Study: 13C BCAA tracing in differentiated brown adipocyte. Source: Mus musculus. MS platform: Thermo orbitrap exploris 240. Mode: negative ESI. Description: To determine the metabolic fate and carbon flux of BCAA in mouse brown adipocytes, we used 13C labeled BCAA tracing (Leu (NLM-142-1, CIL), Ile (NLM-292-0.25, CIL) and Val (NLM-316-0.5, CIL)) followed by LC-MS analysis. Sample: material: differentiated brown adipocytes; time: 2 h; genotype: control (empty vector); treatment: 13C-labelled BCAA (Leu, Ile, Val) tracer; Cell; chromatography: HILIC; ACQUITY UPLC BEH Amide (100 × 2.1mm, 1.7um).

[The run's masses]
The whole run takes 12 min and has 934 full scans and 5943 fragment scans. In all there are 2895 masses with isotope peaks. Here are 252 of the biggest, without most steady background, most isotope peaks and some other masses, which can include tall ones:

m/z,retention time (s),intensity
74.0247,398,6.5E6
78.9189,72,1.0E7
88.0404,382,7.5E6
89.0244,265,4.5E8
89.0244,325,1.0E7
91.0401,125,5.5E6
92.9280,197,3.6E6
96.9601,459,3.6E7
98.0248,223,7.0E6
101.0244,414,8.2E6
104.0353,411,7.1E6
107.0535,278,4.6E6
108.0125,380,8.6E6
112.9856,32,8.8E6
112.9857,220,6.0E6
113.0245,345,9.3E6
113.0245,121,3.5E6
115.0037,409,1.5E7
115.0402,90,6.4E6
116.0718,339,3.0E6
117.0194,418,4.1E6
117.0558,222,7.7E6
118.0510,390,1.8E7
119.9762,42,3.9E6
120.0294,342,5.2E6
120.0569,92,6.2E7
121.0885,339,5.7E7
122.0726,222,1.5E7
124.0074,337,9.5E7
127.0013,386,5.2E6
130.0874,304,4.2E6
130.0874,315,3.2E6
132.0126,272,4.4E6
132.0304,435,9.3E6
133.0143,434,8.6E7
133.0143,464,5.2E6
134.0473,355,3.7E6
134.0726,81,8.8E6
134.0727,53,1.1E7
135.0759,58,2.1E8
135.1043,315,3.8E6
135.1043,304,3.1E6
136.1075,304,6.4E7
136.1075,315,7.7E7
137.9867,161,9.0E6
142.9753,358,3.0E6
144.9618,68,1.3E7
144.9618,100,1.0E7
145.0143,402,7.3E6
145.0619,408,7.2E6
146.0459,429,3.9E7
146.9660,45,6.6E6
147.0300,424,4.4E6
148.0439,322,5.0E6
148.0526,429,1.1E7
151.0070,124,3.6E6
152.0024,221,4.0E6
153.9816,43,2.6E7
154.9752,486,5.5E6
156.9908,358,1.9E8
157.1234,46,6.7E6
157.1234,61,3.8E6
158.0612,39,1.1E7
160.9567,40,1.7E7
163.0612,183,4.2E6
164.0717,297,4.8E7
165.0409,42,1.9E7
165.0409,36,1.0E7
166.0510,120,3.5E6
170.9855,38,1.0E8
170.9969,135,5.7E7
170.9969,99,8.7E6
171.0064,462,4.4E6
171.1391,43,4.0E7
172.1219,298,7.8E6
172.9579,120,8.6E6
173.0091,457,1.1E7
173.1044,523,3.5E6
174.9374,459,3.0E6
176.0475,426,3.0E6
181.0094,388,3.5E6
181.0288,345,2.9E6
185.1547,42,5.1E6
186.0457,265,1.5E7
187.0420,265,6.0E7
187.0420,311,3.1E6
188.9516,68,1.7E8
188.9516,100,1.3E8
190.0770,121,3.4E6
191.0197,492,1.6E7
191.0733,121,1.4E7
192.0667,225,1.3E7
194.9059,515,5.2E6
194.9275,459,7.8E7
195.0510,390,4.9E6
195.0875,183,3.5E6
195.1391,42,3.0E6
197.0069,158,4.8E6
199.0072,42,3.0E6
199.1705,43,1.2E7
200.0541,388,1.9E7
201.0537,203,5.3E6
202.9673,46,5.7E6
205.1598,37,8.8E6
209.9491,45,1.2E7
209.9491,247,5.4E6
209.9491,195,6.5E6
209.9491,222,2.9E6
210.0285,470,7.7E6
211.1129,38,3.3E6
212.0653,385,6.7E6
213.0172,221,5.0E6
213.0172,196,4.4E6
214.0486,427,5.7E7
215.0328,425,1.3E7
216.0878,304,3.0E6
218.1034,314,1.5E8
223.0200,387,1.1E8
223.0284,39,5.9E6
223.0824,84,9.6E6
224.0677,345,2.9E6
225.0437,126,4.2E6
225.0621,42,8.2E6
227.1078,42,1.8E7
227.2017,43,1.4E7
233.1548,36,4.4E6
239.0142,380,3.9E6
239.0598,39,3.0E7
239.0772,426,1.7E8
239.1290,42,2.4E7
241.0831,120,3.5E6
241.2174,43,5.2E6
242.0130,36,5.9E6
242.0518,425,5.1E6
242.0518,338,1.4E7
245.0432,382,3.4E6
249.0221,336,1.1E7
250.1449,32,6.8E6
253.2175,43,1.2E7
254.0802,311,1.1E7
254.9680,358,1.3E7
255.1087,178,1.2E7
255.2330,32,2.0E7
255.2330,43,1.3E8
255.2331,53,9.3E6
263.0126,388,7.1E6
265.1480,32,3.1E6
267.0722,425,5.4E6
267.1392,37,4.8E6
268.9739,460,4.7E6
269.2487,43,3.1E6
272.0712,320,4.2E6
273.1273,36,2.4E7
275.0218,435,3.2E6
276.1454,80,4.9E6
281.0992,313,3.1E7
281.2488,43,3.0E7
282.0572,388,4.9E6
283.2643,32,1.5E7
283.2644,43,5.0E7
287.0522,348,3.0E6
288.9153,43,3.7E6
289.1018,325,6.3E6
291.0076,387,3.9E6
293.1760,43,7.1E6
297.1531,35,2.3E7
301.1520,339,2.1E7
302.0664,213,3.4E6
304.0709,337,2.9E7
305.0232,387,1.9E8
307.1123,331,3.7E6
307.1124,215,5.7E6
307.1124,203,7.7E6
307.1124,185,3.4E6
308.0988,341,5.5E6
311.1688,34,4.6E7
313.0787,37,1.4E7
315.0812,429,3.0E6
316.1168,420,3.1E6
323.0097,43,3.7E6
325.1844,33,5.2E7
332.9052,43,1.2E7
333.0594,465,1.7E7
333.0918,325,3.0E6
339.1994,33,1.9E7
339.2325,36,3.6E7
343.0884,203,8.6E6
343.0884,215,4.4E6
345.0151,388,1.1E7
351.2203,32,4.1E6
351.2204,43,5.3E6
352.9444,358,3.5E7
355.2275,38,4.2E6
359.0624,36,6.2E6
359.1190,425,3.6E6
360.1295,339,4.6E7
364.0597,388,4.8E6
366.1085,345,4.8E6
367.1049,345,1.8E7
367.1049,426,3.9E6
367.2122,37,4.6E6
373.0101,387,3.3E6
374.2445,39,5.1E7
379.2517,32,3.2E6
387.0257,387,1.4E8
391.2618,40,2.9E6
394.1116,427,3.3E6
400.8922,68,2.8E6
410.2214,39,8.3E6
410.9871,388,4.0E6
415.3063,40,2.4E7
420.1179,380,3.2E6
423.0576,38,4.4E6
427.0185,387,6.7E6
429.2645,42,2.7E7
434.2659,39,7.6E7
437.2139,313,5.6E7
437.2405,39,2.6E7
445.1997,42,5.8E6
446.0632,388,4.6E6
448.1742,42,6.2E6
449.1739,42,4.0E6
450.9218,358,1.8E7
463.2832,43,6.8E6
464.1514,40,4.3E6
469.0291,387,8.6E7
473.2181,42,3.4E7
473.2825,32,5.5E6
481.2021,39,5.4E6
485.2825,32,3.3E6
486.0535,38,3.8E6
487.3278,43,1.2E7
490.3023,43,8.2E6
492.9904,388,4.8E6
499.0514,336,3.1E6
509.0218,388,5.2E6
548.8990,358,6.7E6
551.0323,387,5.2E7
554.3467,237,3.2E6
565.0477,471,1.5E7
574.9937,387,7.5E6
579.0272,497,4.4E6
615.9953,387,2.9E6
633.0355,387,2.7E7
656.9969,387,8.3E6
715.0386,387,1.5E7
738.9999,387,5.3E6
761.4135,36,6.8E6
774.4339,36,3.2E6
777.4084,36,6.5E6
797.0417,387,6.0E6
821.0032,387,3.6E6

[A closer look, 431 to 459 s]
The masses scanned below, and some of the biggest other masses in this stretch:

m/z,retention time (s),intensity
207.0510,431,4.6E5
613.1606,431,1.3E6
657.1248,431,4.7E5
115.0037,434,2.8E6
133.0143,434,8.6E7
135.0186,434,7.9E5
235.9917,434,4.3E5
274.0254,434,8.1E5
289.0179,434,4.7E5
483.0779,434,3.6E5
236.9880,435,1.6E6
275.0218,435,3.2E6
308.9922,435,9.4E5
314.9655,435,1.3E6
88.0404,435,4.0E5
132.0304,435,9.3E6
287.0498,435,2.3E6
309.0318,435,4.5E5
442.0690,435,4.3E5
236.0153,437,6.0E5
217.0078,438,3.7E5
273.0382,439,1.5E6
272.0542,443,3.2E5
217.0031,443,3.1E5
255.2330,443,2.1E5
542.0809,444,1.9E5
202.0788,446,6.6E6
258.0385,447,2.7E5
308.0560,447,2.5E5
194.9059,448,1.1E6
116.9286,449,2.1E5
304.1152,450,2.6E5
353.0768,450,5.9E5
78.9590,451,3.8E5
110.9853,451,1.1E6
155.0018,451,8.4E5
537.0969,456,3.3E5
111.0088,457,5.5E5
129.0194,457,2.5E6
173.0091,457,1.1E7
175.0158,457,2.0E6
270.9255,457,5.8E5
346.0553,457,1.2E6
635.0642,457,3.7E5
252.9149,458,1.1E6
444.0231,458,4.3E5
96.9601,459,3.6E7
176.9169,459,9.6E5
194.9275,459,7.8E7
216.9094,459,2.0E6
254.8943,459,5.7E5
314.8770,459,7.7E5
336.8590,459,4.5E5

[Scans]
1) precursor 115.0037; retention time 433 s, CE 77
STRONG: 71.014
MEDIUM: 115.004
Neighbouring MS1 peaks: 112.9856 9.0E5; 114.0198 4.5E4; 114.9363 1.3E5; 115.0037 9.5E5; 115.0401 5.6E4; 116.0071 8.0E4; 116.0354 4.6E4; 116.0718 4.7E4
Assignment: Ion formula C4H3O4-; adduct and structure open. May be an in-source fragment. Estimated probability 1.00.
Annotated peaks: 115.004 C4H3O4- precursor; 71.014 C3H3O2- (CO2 lost)

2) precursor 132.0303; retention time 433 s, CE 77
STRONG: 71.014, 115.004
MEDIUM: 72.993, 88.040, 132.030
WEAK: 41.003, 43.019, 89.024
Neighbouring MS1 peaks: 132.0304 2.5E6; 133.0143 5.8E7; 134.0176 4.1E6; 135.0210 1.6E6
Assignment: Ion formula C4H6NO4-; adduct and structure open. Estimated probability 1.00. Class: Carboxylic acids and derivatives.
Annotated peaks: 132.030 C4H6NO4- precursor; 115.004 C4H3O4- (NH3 lost); 89.024 C3H5O3- (HNCO lost); 88.040 C3H6NO2- (CO2 lost); 72.993 C2HO3- (C2H5NO lost); 71.014 C3H3O2- (CH3NO2 lost); 43.019 C2H3O- (C2H3NO3 lost)

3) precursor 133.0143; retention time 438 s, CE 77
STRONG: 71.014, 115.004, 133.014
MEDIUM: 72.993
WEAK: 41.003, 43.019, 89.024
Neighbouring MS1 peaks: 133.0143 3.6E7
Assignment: C4H6O5, seen as [M-H]-. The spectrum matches Malic acid, O=C(O)CC(O)C(=O)O (MSI level 2). (Organic acids and derivatives / Hydroxy acids and derivatives).
Annotated peaks: 133.014 C4H5O5- precursor; 115.004 C4H3O4- (H2O lost); 89.024 C3H5O3- (CO2 lost); 72.993 C2HO3- (C2H4O2 lost); 71.014 C3H3O2- (CH2O3 lost); 43.019 C2H3O- (C2H2O4 lost); 41.003 C2HO- (C2H4O4 lost)

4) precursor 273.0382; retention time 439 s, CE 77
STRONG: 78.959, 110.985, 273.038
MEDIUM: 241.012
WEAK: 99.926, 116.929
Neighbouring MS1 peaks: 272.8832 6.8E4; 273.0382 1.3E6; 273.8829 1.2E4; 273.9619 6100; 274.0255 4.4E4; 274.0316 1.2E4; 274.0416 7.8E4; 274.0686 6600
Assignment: Ion C7H14O9P-, likely [M-H]- of C7H15O9P; structure open. Estimated probability 0.99.
Ranked candidates for C7H15O9P [M-H]-: COP(=O)(O)OC1C(O)C(O)C(O)C(O)C1O 47%; COP(=O)(O)OC1OC(CO)C(O)C(O)C1O 13%; COP(=O)(O)OCC1OC(O)C(O)C(O)C1O 4%; none of these 36%
Annotated peaks: 273.038 C7H14O9P- precursor; 241.012 C6H10O8P- (CH4O lost); 110.985 CH4O4P-; 78.959 O3P-

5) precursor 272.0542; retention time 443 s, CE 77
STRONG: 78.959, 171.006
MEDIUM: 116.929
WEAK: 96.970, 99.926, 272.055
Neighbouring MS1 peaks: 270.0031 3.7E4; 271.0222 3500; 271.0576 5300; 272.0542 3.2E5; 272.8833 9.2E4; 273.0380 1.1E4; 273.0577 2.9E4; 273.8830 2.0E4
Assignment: Ion C7H15NO8P-, likely [M-H]- of C7H16NO8P; structure open. Estimated probability 0.99.
Annotated peaks: 272.055 C7H15NO8P- precursor; 171.006 C3H8O6P-; 78.959 O3P-

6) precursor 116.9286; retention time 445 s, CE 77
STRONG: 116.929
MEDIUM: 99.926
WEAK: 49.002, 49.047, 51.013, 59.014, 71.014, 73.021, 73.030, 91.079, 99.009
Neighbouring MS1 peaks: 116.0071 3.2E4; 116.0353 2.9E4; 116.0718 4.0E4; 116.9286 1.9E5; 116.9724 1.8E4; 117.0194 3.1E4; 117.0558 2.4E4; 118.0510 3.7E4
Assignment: No confident match or formula.

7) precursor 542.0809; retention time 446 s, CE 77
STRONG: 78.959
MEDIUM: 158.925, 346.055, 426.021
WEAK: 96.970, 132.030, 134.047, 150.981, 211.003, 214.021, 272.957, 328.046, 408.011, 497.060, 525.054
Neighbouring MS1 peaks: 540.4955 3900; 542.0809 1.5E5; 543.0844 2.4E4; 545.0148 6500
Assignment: Ion C14H22N7O12P2-, likely [M-H]- of C14H23N7O12P2; structure open. Estimated probability 0.91. Class: Purine nucleotides.
Annotated peaks: 497.060 C13H19N6O11P2- (CH3NO lost); 328.046 C10H11N5O6P-; 134.047 C5H4N5-; 96.970 H2O4P-; 78.959 O3P-

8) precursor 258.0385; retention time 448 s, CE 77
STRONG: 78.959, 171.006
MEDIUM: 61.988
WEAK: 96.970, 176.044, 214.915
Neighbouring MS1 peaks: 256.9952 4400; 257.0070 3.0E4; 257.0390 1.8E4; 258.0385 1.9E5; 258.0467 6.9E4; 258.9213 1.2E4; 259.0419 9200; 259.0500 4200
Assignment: Ion formula C6H13NO8P-; adduct and structure open. Estimated probability 1.00. Class: Glycerophospholipids.
Annotated peaks: 171.006 C3H8O6P- (C3H5NO2 lost); 78.959 O3P-

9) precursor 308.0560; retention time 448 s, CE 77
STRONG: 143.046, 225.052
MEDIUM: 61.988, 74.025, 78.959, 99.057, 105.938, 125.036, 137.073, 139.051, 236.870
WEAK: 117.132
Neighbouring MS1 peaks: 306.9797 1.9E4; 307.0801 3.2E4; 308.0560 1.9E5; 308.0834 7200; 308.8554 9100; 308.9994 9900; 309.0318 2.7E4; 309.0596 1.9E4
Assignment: Precursor ion composition C9H14N3O7S-; no structure assigned.
Annotated peaks: 225.052 C9H9N2O5-; 143.046 C5H7N2O3-; 139.051 C6H7N2O2-; 137.073 C7H9N2O-; 125.036 C5H5N2O2-; 99.057 C4H7N2O-; 74.025 C2H4NO2-

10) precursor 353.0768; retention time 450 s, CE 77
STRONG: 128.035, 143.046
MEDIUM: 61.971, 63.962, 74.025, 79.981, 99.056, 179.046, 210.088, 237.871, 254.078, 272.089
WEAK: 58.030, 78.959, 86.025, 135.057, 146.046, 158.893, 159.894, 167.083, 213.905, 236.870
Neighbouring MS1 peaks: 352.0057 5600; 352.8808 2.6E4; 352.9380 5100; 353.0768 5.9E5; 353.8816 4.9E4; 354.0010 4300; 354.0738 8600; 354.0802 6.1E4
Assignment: [M-H]- of C10H18N4O8S; probably NC(CCC(=O)NC(CS(N)(=O)=O)C(=O)NCC(=O)O)C(=O)O or a near isomer. Estimated probability 0.75.
Annotated peaks: 272.089 C10H14N3O6- (H3NO2S lost); 254.078 C10H12N3O5-; 210.088 C9H12N3O3-; 179.046 C8H7N2O3-; 167.083 C8H11N2O2-; 146.046 C5H8NO4-; 143.046 C5H7N2O3-; 135.057 C7H7N2O-; 128.035 C5H6NO3-; 99.056 C4H7N2O-; 86.025 C3H4NO2-; 74.025 C2H4NO2-; 58.030 C2H4NO-

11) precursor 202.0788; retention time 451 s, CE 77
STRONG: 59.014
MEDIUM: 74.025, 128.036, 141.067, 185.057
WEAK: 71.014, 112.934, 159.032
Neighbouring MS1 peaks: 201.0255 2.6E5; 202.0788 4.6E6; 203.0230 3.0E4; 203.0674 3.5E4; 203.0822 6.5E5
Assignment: Fragments with one fitting formula: 141.067 C6H9N2O2-.

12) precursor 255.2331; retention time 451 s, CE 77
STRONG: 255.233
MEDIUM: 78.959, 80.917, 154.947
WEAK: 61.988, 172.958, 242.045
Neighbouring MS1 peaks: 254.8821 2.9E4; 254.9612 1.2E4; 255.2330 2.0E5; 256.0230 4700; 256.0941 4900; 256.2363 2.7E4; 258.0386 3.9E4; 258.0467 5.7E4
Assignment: Ion formula C16H31O2-; adduct and structure open.

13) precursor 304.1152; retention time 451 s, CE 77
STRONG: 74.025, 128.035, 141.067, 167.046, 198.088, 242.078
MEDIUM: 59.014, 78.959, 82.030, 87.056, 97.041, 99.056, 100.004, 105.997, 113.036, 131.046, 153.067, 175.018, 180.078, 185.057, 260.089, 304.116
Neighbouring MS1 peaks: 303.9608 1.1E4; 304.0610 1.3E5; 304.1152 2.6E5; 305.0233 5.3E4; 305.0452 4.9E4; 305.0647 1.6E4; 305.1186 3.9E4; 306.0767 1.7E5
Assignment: Ion C11H18N3O7-, likely [M-H]- of C11H19N3O7; structure open. Estimated probability 0.99.
Ranked candidates for C11H19N3O7 [M-H]-: Glu-Thr-Gly, CC(O)C(NC(=O)C(N)CCC(=O)O)C(=O)NCC(=O)O 20%; gamma-Glu-Thr-Gly, CC(O)C(NC(=O)CCC(N)C(=O)O)C(=O)NCC(=O)O 9%; none of these 71%
Annotated peaks: 304.116 C11H18N3O7- precursor; 260.089 C9H14N3O6- (C2H4O lost); 242.078 C9H12N3O5- (C2H6O2 lost); 198.088 C8H12N3O3-; 185.057 C7H9N2O4-; 180.078 C8H10N3O2-; 167.046 C7H7N2O3-; 153.067 C7H9N2O2-; 141.067 C6H9N2O2-; 131.046 C4H7N2O3-; 128.035 C5H6NO3-; 113.036 C4H5N2O2-; 100.004 C3H2NO3-; 99.056 C4H7N2O-; 97.041 C4H5N2O-; 87.056 C3H7N2O-; 82.030 C4H4NO-; 74.025 C2H4NO2-; 59.014 C2H3O2-

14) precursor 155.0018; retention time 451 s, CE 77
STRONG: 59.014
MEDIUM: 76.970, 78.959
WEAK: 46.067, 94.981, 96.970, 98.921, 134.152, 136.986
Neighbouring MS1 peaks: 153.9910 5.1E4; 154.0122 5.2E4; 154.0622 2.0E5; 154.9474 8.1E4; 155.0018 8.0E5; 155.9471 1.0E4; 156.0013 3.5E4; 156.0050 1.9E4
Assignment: Reads as inorganic or metal-containing ion. Estimated probability 0.80.

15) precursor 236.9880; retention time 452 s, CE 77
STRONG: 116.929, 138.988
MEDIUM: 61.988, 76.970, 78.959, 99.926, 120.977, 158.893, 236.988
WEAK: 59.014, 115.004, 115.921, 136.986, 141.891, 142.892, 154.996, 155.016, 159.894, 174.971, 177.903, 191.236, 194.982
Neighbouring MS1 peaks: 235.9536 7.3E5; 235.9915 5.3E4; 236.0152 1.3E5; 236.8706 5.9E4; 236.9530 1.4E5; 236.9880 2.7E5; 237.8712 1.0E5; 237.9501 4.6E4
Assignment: Reads as inorganic or metal-containing ion. Estimated probability 0.80.

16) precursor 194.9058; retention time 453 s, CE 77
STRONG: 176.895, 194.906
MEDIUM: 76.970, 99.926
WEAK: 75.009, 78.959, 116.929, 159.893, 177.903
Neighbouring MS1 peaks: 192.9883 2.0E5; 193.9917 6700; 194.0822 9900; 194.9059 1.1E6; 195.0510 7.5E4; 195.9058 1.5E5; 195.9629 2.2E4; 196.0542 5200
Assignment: Reads as inorganic or metal-containing ion. Estimated probability 0.80.

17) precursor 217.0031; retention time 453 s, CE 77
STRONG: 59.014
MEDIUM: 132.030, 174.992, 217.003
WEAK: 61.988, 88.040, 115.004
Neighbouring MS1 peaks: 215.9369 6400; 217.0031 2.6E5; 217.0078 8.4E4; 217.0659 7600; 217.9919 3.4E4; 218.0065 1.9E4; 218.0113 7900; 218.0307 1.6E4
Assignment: Candidate ion formulas, none certain: C4H11O6P2- 0.11. Precursor loses C2H2O to 174.992. Fragments with one fitting formula: 59.014 C2H3O2-.

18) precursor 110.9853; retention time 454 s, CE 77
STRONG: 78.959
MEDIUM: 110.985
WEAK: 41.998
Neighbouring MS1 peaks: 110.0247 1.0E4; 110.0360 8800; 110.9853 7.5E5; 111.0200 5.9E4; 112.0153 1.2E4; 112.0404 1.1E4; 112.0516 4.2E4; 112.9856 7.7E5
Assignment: Likely Methyl dihydrogen phosphate, COP(=O)(O)O (CH5O4P, [M-H]-). Estimated probability 0.80. Class: Organic phosphoric acids and derivatives.
Ranked candidates for CH5O4P [M-H]-: Methyl dihydrogen phosphate, COP(=O)(O)O 80%; none of these 20%
Annotated peaks: 110.985 CH4O4P- precursor; 78.959 O3P- metaphosphate

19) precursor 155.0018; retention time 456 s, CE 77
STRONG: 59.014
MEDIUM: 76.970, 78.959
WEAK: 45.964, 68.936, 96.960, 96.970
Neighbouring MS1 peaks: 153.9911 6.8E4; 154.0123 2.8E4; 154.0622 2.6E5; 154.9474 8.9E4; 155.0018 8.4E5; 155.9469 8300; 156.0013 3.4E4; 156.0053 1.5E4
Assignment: Reads as inorganic or metal-containing ion. Estimated probability 0.80.

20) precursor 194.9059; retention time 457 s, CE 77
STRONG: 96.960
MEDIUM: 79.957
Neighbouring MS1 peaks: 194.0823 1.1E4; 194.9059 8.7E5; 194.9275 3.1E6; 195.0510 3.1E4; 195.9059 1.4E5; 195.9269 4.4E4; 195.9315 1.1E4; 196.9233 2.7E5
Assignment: Reads as inorganic or metal-containing ion. A better scan would help confirm this. Estimated probability 0.78. The spectrum may be mixed.

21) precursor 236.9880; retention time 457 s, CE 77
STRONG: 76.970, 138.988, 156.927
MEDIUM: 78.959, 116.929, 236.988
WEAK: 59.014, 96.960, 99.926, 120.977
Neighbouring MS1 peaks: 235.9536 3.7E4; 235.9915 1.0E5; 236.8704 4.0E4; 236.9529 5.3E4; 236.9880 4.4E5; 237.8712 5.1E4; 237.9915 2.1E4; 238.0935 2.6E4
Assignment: Reads as inorganic or metal-containing ion. Estimated probability 0.80.

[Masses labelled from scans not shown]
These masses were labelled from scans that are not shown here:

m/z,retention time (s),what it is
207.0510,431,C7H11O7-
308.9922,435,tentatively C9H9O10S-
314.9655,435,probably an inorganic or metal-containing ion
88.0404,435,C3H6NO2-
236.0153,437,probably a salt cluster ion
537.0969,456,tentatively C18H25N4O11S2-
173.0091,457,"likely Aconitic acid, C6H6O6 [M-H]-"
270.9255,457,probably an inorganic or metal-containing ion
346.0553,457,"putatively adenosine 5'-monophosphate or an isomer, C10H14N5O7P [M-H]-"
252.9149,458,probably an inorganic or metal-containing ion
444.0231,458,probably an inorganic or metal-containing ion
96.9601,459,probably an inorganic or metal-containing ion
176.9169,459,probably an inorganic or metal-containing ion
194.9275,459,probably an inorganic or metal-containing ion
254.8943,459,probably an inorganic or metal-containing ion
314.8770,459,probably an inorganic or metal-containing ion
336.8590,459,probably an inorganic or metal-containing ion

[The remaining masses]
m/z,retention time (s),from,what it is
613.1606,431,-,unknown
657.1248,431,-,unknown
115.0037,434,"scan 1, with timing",probably [M-H-H2O]- of the molecule that gives 133.0143 (putatively Malic acid)
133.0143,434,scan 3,"putatively Malic acid, C4H6O5 [M-H]-"
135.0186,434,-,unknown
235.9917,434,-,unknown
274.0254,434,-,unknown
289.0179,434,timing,probably [2M+Na-2H]- of the molecule that gives 133.0143 (putatively Malic acid)
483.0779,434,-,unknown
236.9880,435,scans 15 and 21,probably an inorganic or metal-containing ion
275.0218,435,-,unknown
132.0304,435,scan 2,C4H6NO4-
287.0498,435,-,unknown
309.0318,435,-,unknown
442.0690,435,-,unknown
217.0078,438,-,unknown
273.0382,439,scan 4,probably C7H15O9P [M-H]-
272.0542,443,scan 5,probably C7H16NO8P [M-H]-
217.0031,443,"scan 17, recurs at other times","unknown (perhaps background, or a peak's tail)"
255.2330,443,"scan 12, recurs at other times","probably C16H31O2- (perhaps background, or a peak's tail)"
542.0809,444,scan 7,probably C14H23N7O12P2 [M-H]-
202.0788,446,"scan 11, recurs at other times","unknown (perhaps background, or a peak's tail)"
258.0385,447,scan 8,C6H13NO8P-
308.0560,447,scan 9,C9H14N3O7S-
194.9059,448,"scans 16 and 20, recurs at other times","probably an inorganic or metal-containing ion (perhaps background, or a peak's tail)"
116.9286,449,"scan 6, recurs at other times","unknown (perhaps background, or a peak's tail)"
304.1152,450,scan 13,probably C11H19N3O7 [M-H]-
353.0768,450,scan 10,"likely NC(CCC(=O)NC(CS(N)(=O)=O)C(=O)NCC(=O)O)C(=O)O or an isomer, C10H18N4O8S [M-H]-"
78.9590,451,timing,probably an in-source fragment of the molecule that gives 110.9853 (likely Methyl dihydrogen phosphate)
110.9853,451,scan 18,"likely Methyl dihydrogen phosphate, CH5O4P [M-H]-"
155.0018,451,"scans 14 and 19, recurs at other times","probably an inorganic or metal-containing ion (perhaps background, or a peak's tail)"
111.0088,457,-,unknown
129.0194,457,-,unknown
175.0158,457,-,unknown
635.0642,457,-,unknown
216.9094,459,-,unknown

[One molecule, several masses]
- At 434 s, 3 masses probably come from one molecule, putatively Malic acid (C4H6O5): 133.0143 [M-H]-, 115.0037 [M-H-H2O]- and 289.0179 [2M+Na-2H]-.
- At 451 s, 2 masses probably come from one molecule, likely Methyl dihydrogen phosphate (CH5O4P): 110.9853 [M-H]- and 78.9590 fragment.